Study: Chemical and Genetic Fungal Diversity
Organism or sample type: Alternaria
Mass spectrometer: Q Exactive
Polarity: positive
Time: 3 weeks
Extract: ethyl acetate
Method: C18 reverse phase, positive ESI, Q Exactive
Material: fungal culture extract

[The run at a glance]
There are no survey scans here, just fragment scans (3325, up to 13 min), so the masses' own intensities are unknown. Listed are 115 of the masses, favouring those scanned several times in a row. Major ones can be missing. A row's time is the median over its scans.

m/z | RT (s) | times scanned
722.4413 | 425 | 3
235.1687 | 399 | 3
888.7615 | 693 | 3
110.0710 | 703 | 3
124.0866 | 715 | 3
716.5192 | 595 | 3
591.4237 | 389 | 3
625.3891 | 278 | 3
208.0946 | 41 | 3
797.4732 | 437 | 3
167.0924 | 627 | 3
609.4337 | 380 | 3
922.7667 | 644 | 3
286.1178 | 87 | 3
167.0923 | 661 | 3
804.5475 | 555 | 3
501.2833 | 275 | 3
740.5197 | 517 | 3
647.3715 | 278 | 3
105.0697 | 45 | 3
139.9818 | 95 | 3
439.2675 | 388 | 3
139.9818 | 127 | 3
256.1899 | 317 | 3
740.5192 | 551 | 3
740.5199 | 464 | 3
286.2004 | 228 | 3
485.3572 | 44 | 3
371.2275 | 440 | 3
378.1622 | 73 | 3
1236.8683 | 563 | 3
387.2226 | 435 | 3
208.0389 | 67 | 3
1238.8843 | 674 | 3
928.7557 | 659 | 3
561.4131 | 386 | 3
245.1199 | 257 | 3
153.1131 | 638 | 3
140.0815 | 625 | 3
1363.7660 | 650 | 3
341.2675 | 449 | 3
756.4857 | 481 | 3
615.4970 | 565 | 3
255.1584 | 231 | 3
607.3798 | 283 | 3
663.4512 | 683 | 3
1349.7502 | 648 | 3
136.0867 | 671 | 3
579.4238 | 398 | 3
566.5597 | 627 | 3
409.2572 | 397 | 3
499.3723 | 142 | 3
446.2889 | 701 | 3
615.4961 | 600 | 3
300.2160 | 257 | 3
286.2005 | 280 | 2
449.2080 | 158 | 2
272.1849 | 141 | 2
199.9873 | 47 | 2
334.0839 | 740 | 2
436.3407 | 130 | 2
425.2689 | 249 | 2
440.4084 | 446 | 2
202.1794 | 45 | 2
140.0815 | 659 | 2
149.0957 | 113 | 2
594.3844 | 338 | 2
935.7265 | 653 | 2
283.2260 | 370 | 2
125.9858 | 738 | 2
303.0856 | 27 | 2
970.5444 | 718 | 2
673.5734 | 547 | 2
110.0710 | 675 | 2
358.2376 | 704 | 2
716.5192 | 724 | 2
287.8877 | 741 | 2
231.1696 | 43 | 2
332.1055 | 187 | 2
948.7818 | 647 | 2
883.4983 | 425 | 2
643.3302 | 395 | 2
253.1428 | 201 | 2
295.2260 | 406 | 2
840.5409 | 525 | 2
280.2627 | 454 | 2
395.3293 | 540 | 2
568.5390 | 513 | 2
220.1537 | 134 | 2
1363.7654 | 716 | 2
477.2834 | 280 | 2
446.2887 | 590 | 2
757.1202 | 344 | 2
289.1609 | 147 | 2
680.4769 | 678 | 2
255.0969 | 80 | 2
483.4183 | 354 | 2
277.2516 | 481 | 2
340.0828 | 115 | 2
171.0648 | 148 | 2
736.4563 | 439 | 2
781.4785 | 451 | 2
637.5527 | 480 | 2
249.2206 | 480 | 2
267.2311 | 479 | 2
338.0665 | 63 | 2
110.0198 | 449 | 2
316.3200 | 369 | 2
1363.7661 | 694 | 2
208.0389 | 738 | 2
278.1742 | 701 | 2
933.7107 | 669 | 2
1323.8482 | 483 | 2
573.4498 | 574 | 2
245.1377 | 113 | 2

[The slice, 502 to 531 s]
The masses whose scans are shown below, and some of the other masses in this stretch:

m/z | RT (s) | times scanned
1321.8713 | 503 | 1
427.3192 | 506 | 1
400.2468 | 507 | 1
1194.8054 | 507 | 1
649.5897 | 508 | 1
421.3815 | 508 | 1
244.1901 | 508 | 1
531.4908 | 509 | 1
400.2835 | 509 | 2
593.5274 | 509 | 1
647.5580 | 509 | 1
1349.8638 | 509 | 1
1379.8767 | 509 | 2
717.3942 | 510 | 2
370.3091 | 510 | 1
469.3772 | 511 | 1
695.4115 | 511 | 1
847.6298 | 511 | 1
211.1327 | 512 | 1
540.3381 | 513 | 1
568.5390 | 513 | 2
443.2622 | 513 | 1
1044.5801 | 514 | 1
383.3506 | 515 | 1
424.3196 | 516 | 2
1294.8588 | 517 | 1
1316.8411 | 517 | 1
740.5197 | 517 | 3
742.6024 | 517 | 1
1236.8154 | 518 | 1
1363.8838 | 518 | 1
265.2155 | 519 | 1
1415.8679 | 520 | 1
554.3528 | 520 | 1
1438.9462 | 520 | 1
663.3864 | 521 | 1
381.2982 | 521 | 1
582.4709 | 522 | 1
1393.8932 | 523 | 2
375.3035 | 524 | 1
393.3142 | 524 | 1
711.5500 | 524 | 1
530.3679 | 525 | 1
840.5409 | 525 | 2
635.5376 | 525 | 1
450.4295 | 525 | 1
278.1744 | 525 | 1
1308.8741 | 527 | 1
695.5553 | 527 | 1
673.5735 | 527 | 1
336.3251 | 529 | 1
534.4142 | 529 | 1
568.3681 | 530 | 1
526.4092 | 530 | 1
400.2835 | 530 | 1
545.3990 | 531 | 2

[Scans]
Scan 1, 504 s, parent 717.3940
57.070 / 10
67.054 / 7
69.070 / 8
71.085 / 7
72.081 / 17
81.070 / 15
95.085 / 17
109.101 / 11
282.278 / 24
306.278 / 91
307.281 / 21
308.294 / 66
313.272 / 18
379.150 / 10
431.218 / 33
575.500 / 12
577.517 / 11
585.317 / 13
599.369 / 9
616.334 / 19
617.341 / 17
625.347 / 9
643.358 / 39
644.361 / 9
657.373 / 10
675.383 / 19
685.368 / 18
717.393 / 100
Mass differences fit CH4O to 685.368, C2H2O to 675.383, C2H4O2 to 657.373. Small ions: 109.101 C8H13+, 95.085 C7H11+, 81.070 C6H9+, 72.081 C4H10N+, 71.085 C5H11+, 69.070 C5H9+, 67.054 C5H7+, 57.070 C4H9+. Formula candidates: C38H57N2O11+, score 0.23.

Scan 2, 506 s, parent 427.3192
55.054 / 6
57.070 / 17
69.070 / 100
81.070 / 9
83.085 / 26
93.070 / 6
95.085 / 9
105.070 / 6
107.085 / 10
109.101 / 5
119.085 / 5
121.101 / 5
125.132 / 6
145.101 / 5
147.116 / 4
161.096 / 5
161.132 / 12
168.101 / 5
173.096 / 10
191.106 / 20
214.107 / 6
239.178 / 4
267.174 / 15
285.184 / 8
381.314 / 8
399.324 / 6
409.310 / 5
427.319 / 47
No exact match. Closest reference: Ergosterol peroxide, CC(C)C(C)C=CC(C)C1CCC2C1(C)CCC1C23C=CC2(CC(O)CCC12C)OO3 ([M+H]+ 429.3363), shifted by -2.0157 (-H2). That gives C28H42O3 ([M+H]+). The scaffold is a hypothesis.
Assigned peaks: 427.319 precursor | 409.310 C28H41O2+ (loss of H2O) | 267.174 C19H23O+ | 191.106 C12H15O2+ | 173.096 C12H13O+ | 161.132 C12H17+ | 161.096 C11H13O+ | 147.116 C11H15+ | 145.101 C11H13+ | 119.085 C9H11+ | 109.101 C8H13+ | 107.085 C8H11+ | 105.070 C8H9+ | 95.085 C7H11+ | 93.070 C7H9+ | 83.085 C6H11+ | 81.070 C6H9+ | 69.070 C5H9+ | 57.070 C4H9+ | 55.054 C4H7+

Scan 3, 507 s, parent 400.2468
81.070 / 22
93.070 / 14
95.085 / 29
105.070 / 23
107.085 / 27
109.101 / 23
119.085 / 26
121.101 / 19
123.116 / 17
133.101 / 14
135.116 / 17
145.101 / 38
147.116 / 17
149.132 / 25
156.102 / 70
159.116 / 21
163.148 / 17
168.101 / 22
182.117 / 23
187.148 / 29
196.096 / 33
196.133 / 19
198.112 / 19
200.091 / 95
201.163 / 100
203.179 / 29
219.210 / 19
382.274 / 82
Ion C24H34NO4+, likely [M+H]+ of C24H33NO4; structure open. Estimated probability 0.98.
Assigned peaks: 219.210 C16H27+ | 203.179 C15H23+ | 201.163 C15H21+ | 200.091 C9H14NO4+ | 198.112 C10H16NO3+ | 196.133 C11H18NO2+ | 196.096 C10H14NO3+ | 187.148 C14H19+ | 182.117 C10H16NO2+ | 168.101 C9H14NO2+ | 163.148 C12H19+ | 159.116 C12H15+ | 156.102 C8H14NO2+ | 149.132 C11H17+ | 147.116 C11H15+ | 145.101 C11H13+ | 135.116 C10H15+ | 133.101 C10H13+ | 123.116 C9H15+ | 119.085 C9H11+ | 109.101 C8H13+ | 107.085 C8H11+ | 105.070 C8H9+ | 95.085 C7H11+ | 93.070 C7H9+ | 81.070 C6H9+
Structure candidates for C24H33NO4 [M+H]+, most likely first: CC=CC=CC1C=CC2CC(C)CCC2C1(C)C(=O)C1C(=O)NC(C(C)O)C1=O, p=0.17 | CC=CC=CC1C=CC2CC(C)CCC2C1(C)C(=O)C1=C(O)C(CO)N(C)C1=O (in silico), p=0.07 | not listed, p=0.76

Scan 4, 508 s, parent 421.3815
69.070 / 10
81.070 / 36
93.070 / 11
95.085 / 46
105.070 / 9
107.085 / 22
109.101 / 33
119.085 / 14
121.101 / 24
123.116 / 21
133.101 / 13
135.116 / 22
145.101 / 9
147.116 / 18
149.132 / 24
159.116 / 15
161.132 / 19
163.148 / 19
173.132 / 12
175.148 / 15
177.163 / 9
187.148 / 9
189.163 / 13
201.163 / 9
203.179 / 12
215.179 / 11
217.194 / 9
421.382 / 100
The ion is C31H49+. Estimated probability 0.91.
Assigned peaks: 421.382 precursor | 217.194 C16H25+ | 215.179 C16H23+ | 203.179 C15H23+ | 201.163 C15H21+ | 189.163 C14H21+ | 187.148 C14H19+ | 177.163 C13H21+ | 175.148 C13H19+ | 173.132 C13H17+ | 163.148 C12H19+ | 161.132 C12H17+ | 159.116 C12H15+ | 149.132 C11H17+ | 147.116 C11H15+ | 145.101 C11H13+ | 135.116 C10H15+ | 133.101 C10H13+ | 123.116 C9H15+ | 119.085 C9H11+ | 109.101 C8H13+ | 107.085 C8H11+ | 105.070 C8H9+ | 95.085 C7H11+ | 93.070 C7H9+ | 81.070 C6H9+ | 69.070 C5H9+

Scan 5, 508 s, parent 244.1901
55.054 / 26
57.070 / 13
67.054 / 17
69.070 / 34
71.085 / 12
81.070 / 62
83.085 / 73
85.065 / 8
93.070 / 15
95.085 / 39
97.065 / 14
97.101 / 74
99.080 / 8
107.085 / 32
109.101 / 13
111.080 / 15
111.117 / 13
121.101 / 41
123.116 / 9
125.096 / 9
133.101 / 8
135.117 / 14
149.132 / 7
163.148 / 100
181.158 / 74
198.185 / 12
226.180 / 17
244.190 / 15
Level 3: related to the [M+H]+ ion of Brassylic acid, O=C(O)CCCCCCCCCCCC(=O)O, with +HN -O (-0.9840 Da). Likely C13H25NO3, observed as [M+H]+. Likely change: O replaced by NH (such as acid to amide). The formula is firmer than the structure.
Assigned peaks: 244.190 precursor | 226.180 C13H24NO2+ (loss of H2O) | 198.185 C12H24NO+ (loss of CH2O2) | 181.158 C12H21O+ (loss of CH5NO2) | 163.148 C12H19+ | 149.132 C11H17+ | 135.117 C10H15+ | 125.096 C8H13O+ | 123.116 C9H15+ | 111.080 C7H11O+ | 109.101 C8H13+ | 107.085 C8H11+ | 97.101 C7H13+ | 97.065 C6H9O+ | 95.085 C7H11+ | 93.070 C7H9+ | 85.065 C5H9O+ | 83.085 C6H11+ | 81.070 C6H9+ | 71.085 C5H11+ | 69.070 C5H9+ | 67.054 C5H7+ | 57.070 C4H9+ | 55.054 C4H7+

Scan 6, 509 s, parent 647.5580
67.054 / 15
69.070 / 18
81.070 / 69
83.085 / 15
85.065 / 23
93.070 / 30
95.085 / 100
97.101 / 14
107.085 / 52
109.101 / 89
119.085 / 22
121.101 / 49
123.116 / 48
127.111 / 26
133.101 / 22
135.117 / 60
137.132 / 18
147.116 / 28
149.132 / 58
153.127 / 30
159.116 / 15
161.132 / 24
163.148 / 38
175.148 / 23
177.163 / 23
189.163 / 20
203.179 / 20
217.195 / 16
Tentative composition C41H75O5+. Estimated probability 0.77.
Assigned peaks: 217.195 C16H25+ | 203.179 C15H23+ | 189.163 C14H21+ | 177.163 C13H21+ | 175.148 C13H19+ | 163.148 C12H19+ | 161.132 C12H17+ | 159.116 C12H15+ | 153.127 C10H17O+ | 149.132 C11H17+ | 147.116 C11H15+ | 137.132 C10H17+ | 135.117 C10H15+ | 133.101 C10H13+ | 127.111 C8H15O+ | 123.116 C9H15+ | 119.085 C9H11+ | 109.101 C8H13+ | 107.085 C8H11+ | 97.101 C7H13+ | 95.085 C7H11+ | 93.070 C7H9+ | 85.065 C5H9O+ | 83.085 C6H11+ | 81.070 C6H9+ | 69.070 C5H9+ | 67.054 C5H7+

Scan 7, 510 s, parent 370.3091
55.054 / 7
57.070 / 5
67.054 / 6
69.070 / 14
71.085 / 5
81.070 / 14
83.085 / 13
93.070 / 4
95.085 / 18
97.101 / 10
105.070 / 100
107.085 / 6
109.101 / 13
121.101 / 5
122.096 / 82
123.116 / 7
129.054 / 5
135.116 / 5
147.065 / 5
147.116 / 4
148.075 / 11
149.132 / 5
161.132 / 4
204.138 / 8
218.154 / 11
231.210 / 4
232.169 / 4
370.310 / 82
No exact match. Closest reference: FA 18:3 amide of phenethylamine ([M+H]+ 382.3104), shifted by -12.0000 (-C). So [M+H]+ of C25H39NO. The link is tentative.
Assigned peaks: 370.310 precursor | 232.169 C15H22NO+ | 231.210 C17H27+ | 218.154 C14H20NO+ | 204.138 C13H18NO+ | 161.132 C12H17+ | 149.132 C11H17+ | 148.075 C9H10NO+ | 147.116 C11H15+ | 135.116 C10H15+ | 123.116 C9H15+ | 122.096 C8H12N+ | 109.101 C8H13+ | 107.085 C8H11+ | 105.070 C8H9+ | 97.101 C7H13+ | 95.085 C7H11+ | 93.070 C7H9+ | 83.085 C6H11+ | 81.070 C6H9+ | 71.085 C5H11+ | 69.070 C5H9+ | 67.054 C5H7+

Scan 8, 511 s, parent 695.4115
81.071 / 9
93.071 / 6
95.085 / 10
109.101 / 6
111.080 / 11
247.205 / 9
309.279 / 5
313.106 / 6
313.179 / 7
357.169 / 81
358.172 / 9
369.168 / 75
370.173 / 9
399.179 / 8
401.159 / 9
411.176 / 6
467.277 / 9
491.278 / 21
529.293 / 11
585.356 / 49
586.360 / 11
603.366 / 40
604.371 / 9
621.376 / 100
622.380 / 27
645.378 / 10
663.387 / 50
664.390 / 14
Mass differences fit CH4O to 663.387. Small ions: 111.080 C7H11O+, 109.101 C8H13+, 95.085 C7H11+.

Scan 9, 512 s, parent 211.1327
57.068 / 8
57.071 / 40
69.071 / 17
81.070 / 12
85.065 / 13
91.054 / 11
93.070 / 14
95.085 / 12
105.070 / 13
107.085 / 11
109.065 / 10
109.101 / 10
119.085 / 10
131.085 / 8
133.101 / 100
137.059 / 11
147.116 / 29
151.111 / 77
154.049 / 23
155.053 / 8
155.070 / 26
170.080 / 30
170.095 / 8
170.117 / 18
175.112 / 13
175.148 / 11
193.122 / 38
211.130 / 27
[M+H]+ of C12H18O3; a weak lead is Jasmonic acid, CCC=CCC1C(=O)CCC1CC(=O)O or something close to it. Estimated probability 0.64.
Assigned peaks: 211.130 precursor | 193.122 C12H17O2+ (loss of H2O) | 175.112 C12H15O+ (loss of 2 H2O) | 155.070 C8H11O3+ (loss of C4H8) | 151.111 C10H15O+ (loss of C2H4O2) | 147.116 C11H15+ (loss of CH2O2 + H2O) | 137.059 C8H9O2+ (loss of C4H10O) | 133.101 C10H13+ (loss of C2H6O3) | 131.085 C10H11+ | 119.085 C9H11+ (loss of C3H8O3) | 109.101 C8H13+ | 109.065 C7H9O+ | 107.085 C8H11+ | 105.070 C8H9+ | 95.085 C7H11+ | 93.070 C7H9+ | 91.054 C7H7+ | 85.065 C5H9O+ | 81.070 C6H9+
Structure candidates for C12H18O3 [M+H]+, most likely first: Jasmonic acid, CCC=CCC1C(=O)CCC1CC(=O)O, p=0.40 | not listed, p=0.60

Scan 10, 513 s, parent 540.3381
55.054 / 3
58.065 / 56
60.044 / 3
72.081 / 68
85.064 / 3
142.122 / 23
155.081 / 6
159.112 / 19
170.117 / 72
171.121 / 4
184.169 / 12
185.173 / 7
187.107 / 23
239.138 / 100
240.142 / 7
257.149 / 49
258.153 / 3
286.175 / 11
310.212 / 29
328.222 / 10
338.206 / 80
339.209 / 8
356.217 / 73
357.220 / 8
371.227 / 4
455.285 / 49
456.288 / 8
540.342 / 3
Small ions: 170.117 C9H16NO2+, 159.112 C7H15N2O2+, 155.081 C7H11N2O2+, 142.122 C8H16NO+, 72.081 C4H10N+, 58.065 C3H8N+. Formula candidates: C26H46N5O7+, score 0.29.

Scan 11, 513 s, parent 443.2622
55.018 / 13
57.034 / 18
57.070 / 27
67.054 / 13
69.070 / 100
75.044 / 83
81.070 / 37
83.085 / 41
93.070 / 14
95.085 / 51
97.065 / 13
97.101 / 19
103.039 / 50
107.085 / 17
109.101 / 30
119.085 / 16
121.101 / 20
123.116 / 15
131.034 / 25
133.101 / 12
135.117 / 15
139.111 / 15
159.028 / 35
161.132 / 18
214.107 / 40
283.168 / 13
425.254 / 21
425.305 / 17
Ion C23H39O8+, likely [M+H]+ of C23H38O8; structure open. Estimated probability 0.75.
Assigned peaks: 161.132 C12H17+ | 159.028 C6H7O5+ | 139.111 C9H15O+ | 135.117 C10H15+ | 133.101 C10H13+ | 131.034 C5H7O4+ | 123.116 C9H15+ | 119.085 C9H11+ | 109.101 C8H13+ | 107.085 C8H11+ | 103.039 C4H7O3+ | 97.101 C7H13+ | 97.065 C6H9O+ | 95.085 C7H11+ | 93.070 C7H9+ | 83.085 C6H11+ | 81.070 C6H9+ | 75.044 C3H7O2+ | 69.070 C5H9+ | 67.054 C5H7+ | 57.070 C4H9+ | 57.034 C3H5O+ | 55.018 C3H3O+

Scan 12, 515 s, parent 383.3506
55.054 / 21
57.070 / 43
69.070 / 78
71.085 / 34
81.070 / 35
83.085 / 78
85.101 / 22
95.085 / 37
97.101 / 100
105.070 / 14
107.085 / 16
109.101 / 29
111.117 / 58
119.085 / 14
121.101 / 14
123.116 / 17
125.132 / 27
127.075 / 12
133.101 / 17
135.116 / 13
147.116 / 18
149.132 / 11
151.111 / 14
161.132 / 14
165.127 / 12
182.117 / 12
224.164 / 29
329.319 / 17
Level 3: related to FA 22:1, with +C2H4O (+44.0262 Da). That gives C24H46O3 ([M+H]+). The link is tentative.
Assigned peaks: 165.127 C11H17O+ | 151.111 C10H15O+ | 149.132 C11H17+ | 135.116 C10H15+ | 127.075 C7H11O2+ | 125.132 C9H17+ | 123.116 C9H15+ | 111.117 C8H15+ | 109.101 C8H13+ | 107.085 C8H11+ | 97.101 C7H13+ | 95.085 C7H11+ | 85.101 C6H13+ | 83.085 C6H11+ | 81.070 C6H9+ | 71.085 C5H11+ | 69.070 C5H9+ | 57.070 C4H9+ | 55.054 C4H7+

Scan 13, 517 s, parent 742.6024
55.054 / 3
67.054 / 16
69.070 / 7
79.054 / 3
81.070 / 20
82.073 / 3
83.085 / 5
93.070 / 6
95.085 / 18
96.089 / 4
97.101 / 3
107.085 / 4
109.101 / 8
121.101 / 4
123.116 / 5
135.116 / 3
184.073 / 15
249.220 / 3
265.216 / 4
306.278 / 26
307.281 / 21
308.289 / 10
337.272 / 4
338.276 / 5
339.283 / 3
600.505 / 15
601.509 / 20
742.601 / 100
Small ions: 135.116 C10H15+, 123.116 C9H15+, 109.101 C8H13+, 107.085 C8H11+, 97.101 C7H13+, 95.085 C7H11+, 93.070 C7H9+, 83.085 C6H11+, 81.070 C6H9+, 79.054 C6H7+, 69.070 C5H9+, 67.054 C5H7+, 55.054 C4H7+.

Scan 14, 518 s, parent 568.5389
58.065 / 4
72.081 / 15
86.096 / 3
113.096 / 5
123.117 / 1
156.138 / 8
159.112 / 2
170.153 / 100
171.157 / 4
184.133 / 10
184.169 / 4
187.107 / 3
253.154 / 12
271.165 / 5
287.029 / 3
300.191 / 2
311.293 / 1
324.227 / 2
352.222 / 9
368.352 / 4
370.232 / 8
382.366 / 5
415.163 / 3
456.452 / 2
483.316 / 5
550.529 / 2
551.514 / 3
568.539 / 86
Tentative composition C34H70N3O3+. This ion alone may not settle the call. Estimated probability 0.53.
Assigned peaks: 568.539 precursor | 382.366 C24H48NO2+ | 184.169 C11H22NO+ | 184.133 C10H18NO2+ | 170.153 C10H20NO+ | 156.138 C9H18NO+ | 113.096 C7H13O+ | 72.081 C4H10N+

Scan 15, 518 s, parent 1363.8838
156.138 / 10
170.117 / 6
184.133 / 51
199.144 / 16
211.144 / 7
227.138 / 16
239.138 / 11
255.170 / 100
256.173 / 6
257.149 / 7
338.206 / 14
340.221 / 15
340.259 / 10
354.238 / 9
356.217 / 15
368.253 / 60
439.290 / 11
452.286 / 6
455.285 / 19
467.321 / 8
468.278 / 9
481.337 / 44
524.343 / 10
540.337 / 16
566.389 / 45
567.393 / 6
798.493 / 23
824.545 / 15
Small ions: 170.117 C9H16NO2+, 156.138 C9H18NO+.

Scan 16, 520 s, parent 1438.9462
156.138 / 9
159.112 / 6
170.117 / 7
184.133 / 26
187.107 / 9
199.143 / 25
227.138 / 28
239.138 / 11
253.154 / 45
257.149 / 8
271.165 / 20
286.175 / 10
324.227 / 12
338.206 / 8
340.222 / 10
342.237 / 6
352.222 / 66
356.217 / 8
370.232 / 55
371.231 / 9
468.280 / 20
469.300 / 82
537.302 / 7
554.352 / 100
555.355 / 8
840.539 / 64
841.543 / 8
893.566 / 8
Small ions: 170.117 C9H16NO2+, 159.112 C7H15N2O2+, 156.138 C9H18NO+.

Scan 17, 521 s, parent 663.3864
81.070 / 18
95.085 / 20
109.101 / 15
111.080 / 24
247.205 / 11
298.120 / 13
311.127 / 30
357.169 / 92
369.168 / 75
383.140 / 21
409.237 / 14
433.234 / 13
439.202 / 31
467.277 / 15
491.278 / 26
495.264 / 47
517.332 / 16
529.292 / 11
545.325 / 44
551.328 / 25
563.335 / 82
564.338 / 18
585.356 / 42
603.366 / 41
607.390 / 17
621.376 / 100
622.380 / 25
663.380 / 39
Mass differences fit C2H2O to 621.376, C2H4O2 to 603.366. Small ions: 111.080 C7H11O+, 109.101 C8H13+, 95.085 C7H11+, 81.070 C6H9+.

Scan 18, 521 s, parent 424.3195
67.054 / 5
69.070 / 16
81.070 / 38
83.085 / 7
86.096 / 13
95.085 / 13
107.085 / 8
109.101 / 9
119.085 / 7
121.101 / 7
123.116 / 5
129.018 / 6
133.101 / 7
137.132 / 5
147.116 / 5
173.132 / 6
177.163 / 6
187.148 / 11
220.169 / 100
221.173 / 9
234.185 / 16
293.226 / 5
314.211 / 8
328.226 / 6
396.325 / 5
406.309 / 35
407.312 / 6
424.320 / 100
The ion is C28H42NO2+. Estimated probability 0.93.
Assigned peaks: 424.320 precursor | 406.309 C28H40NO+ (loss of H2O) | 396.325 C27H42NO+ (loss of CO) | 328.226 C21H30NO2+ (loss of C7H12) | 314.211 C20H28NO2+ | 293.226 C22H29+ | 234.185 C15H24NO+ | 220.169 C14H22NO+ | 187.148 C14H19+ | 177.163 C13H21+ | 173.132 C13H17+ | 147.116 C11H15+ | 137.132 C10H17+ | 133.101 C10H13+ | 123.116 C9H15+ | 119.085 C9H11+ | 109.101 C8H13+ | 107.085 C8H11+ | 95.085 C7H11+ | 86.096 C5H12N+ | 83.085 C6H11+ | 81.070 C6H9+ | 69.070 C5H9+ | 67.054 C5H7+

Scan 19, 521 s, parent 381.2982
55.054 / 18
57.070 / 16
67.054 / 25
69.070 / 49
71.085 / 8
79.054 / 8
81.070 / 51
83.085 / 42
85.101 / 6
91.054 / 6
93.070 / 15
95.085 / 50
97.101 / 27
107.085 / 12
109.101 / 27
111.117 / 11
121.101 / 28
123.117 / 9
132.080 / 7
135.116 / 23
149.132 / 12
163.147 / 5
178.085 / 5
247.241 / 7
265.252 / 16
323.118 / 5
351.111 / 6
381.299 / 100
The ion is C23H41O4+. Estimated probability 1.00. Class: Glycerolipids.
Assigned peaks: 381.299 precursor | 265.252 C18H33O+ | 247.241 C18H31+ | 163.147 C12H19+ | 149.132 C11H17+ | 135.116 C10H15+ | 123.117 C9H15+ | 111.117 C8H15+ | 109.101 C8H13+ | 107.085 C8H11+ | 97.101 C7H13+ | 95.085 C7H11+ | 93.070 C7H9+ | 91.054 C7H7+ | 85.101 C6H13+ | 83.085 C6H11+ | 81.070 C6H9+ | 79.054 C6H7+ | 71.085 C5H11+ | 69.070 C5H9+ | 67.054 C5H7+ | 57.070 C4H9+ | 55.054 C4H7+

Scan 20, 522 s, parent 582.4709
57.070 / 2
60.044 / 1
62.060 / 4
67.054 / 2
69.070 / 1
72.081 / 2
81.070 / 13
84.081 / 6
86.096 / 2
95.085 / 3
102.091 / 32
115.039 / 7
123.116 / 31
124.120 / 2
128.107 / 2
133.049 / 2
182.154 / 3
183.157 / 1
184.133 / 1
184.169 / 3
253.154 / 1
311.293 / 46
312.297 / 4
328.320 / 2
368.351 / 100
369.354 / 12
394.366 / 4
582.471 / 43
The ion is C34H64NO6+. Estimated probability 0.93.
Assigned peaks: 582.471 precursor | 394.366 C25H48NO2+ | 368.351 C23H46NO2+ | 311.293 C20H39O2+ | 123.116 C9H15+ | 115.039 C5H7O3+ | 102.091 C5H12NO+ | 84.081 C5H10N+ | 81.070 C6H9+

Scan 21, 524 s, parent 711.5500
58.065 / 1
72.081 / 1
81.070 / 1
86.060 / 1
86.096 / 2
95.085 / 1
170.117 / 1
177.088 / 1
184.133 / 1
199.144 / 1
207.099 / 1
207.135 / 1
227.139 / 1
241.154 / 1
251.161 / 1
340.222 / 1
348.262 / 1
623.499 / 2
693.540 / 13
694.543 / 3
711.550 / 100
Tentative composition C40H75N2O8+. Estimated probability 0.70.
Assigned peaks: 711.550 precursor | 693.540 C40H73N2O7+ (loss of H2O) | 623.499 C36H67N2O6+ (loss of C4H8O2) | 241.154 C12H21N2O3+ | 227.139 C11H19N2O3+ | 199.144 C10H19N2O2+ | 184.133 C10H18NO2+ | 170.117 C9H16NO2+ | 95.085 C7H11+ | 86.096 C5H12N+ | 86.060 C4H8NO+ | 81.070 C6H9+ | 72.081 C4H10N+ | 58.065 C3H8N+

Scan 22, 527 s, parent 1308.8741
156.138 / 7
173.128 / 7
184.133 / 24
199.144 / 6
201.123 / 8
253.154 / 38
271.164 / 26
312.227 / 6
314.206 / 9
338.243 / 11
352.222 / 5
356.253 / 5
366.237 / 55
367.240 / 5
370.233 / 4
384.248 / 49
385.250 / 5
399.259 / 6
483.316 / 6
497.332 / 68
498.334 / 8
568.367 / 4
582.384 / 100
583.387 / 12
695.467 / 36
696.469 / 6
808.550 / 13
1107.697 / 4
Small ions: 173.128 C8H17N2O2+, 156.138 C9H18NO+.

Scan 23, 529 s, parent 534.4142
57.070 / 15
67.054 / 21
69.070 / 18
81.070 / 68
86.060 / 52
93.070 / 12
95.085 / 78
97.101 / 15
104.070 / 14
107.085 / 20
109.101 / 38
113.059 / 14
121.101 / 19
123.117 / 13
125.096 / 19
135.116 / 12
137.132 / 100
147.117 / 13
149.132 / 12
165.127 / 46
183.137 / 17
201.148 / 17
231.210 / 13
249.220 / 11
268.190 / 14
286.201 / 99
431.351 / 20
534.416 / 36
Level 4: C32H56NO5+.
Assigned peaks: 534.416 precursor | 431.351 C28H47O3+ | 286.201 C15H28NO4+ | 268.190 C15H26NO3+ | 249.220 C17H29O+ | 231.210 C17H27+ | 201.148 C11H21O3+ | 183.137 C11H19O2+ | 165.127 C11H17O+ | 149.132 C11H17+ | 147.117 C11H15+ | 137.132 C10H17+ | 135.116 C10H15+ | 125.096 C8H13O+ | 123.117 C9H15+ | 113.059 C6H9O2+ | 109.101 C8H13+ | 107.085 C8H11+ | 97.101 C7H13+ | 95.085 C7H11+ | 93.070 C7H9+ | 81.070 C6H9+ | 69.070 C5H9+ | 67.054 C5H7+ | 57.070 C4H9+

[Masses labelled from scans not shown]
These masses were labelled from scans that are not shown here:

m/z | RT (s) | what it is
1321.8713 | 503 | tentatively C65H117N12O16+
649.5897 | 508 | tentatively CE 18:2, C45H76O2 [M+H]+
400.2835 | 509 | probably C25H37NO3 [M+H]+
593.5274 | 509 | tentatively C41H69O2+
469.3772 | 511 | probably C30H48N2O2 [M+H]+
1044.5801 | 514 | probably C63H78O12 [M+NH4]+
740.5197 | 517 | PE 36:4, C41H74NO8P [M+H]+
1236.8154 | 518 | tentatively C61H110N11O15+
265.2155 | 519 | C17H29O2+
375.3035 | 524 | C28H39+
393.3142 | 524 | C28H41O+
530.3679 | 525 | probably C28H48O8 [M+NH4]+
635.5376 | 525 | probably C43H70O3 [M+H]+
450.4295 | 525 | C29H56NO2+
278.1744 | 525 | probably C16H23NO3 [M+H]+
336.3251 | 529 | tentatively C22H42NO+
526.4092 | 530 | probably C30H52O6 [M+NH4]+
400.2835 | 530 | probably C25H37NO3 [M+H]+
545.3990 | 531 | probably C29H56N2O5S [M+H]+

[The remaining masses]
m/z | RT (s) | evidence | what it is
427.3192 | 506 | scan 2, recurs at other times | probably C28H42O3 [M+H]+ (perhaps background, or a peak's tail)
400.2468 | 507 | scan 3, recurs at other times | probably C24H33NO4 [M+H]+ (perhaps background, or a peak's tail)
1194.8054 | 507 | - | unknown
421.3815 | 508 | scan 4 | C31H49+
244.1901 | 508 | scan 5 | probably C13H25NO3 [M+H]+
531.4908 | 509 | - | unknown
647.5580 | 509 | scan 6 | tentatively C41H75O5+
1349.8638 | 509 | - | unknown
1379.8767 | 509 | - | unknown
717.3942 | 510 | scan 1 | unknown
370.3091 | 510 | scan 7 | probably C25H39NO [M+H]+
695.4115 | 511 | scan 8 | unknown
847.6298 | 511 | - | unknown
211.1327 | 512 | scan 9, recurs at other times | tentatively Jasmonic acid or an isomer, C12H18O3 [M+H]+ (perhaps background, or a peak's tail)
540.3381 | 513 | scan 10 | unknown
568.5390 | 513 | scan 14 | tentatively C34H70N3O3+
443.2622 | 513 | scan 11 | probably C23H38O8 [M+H]+
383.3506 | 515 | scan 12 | probably C24H46O3 [M+H]+
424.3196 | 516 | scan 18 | C28H42NO2+
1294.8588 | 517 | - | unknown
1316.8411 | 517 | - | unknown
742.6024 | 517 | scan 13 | unknown
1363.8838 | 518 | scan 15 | unknown
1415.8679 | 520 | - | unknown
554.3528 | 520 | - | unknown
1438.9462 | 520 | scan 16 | unknown
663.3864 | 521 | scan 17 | unknown
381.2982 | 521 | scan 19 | C23H41O4+
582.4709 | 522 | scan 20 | C34H64NO6+
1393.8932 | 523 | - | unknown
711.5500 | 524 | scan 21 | tentatively C40H75N2O8+
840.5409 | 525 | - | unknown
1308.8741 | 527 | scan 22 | unknown
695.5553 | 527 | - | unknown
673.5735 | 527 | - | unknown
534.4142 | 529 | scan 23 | C32H56NO5+
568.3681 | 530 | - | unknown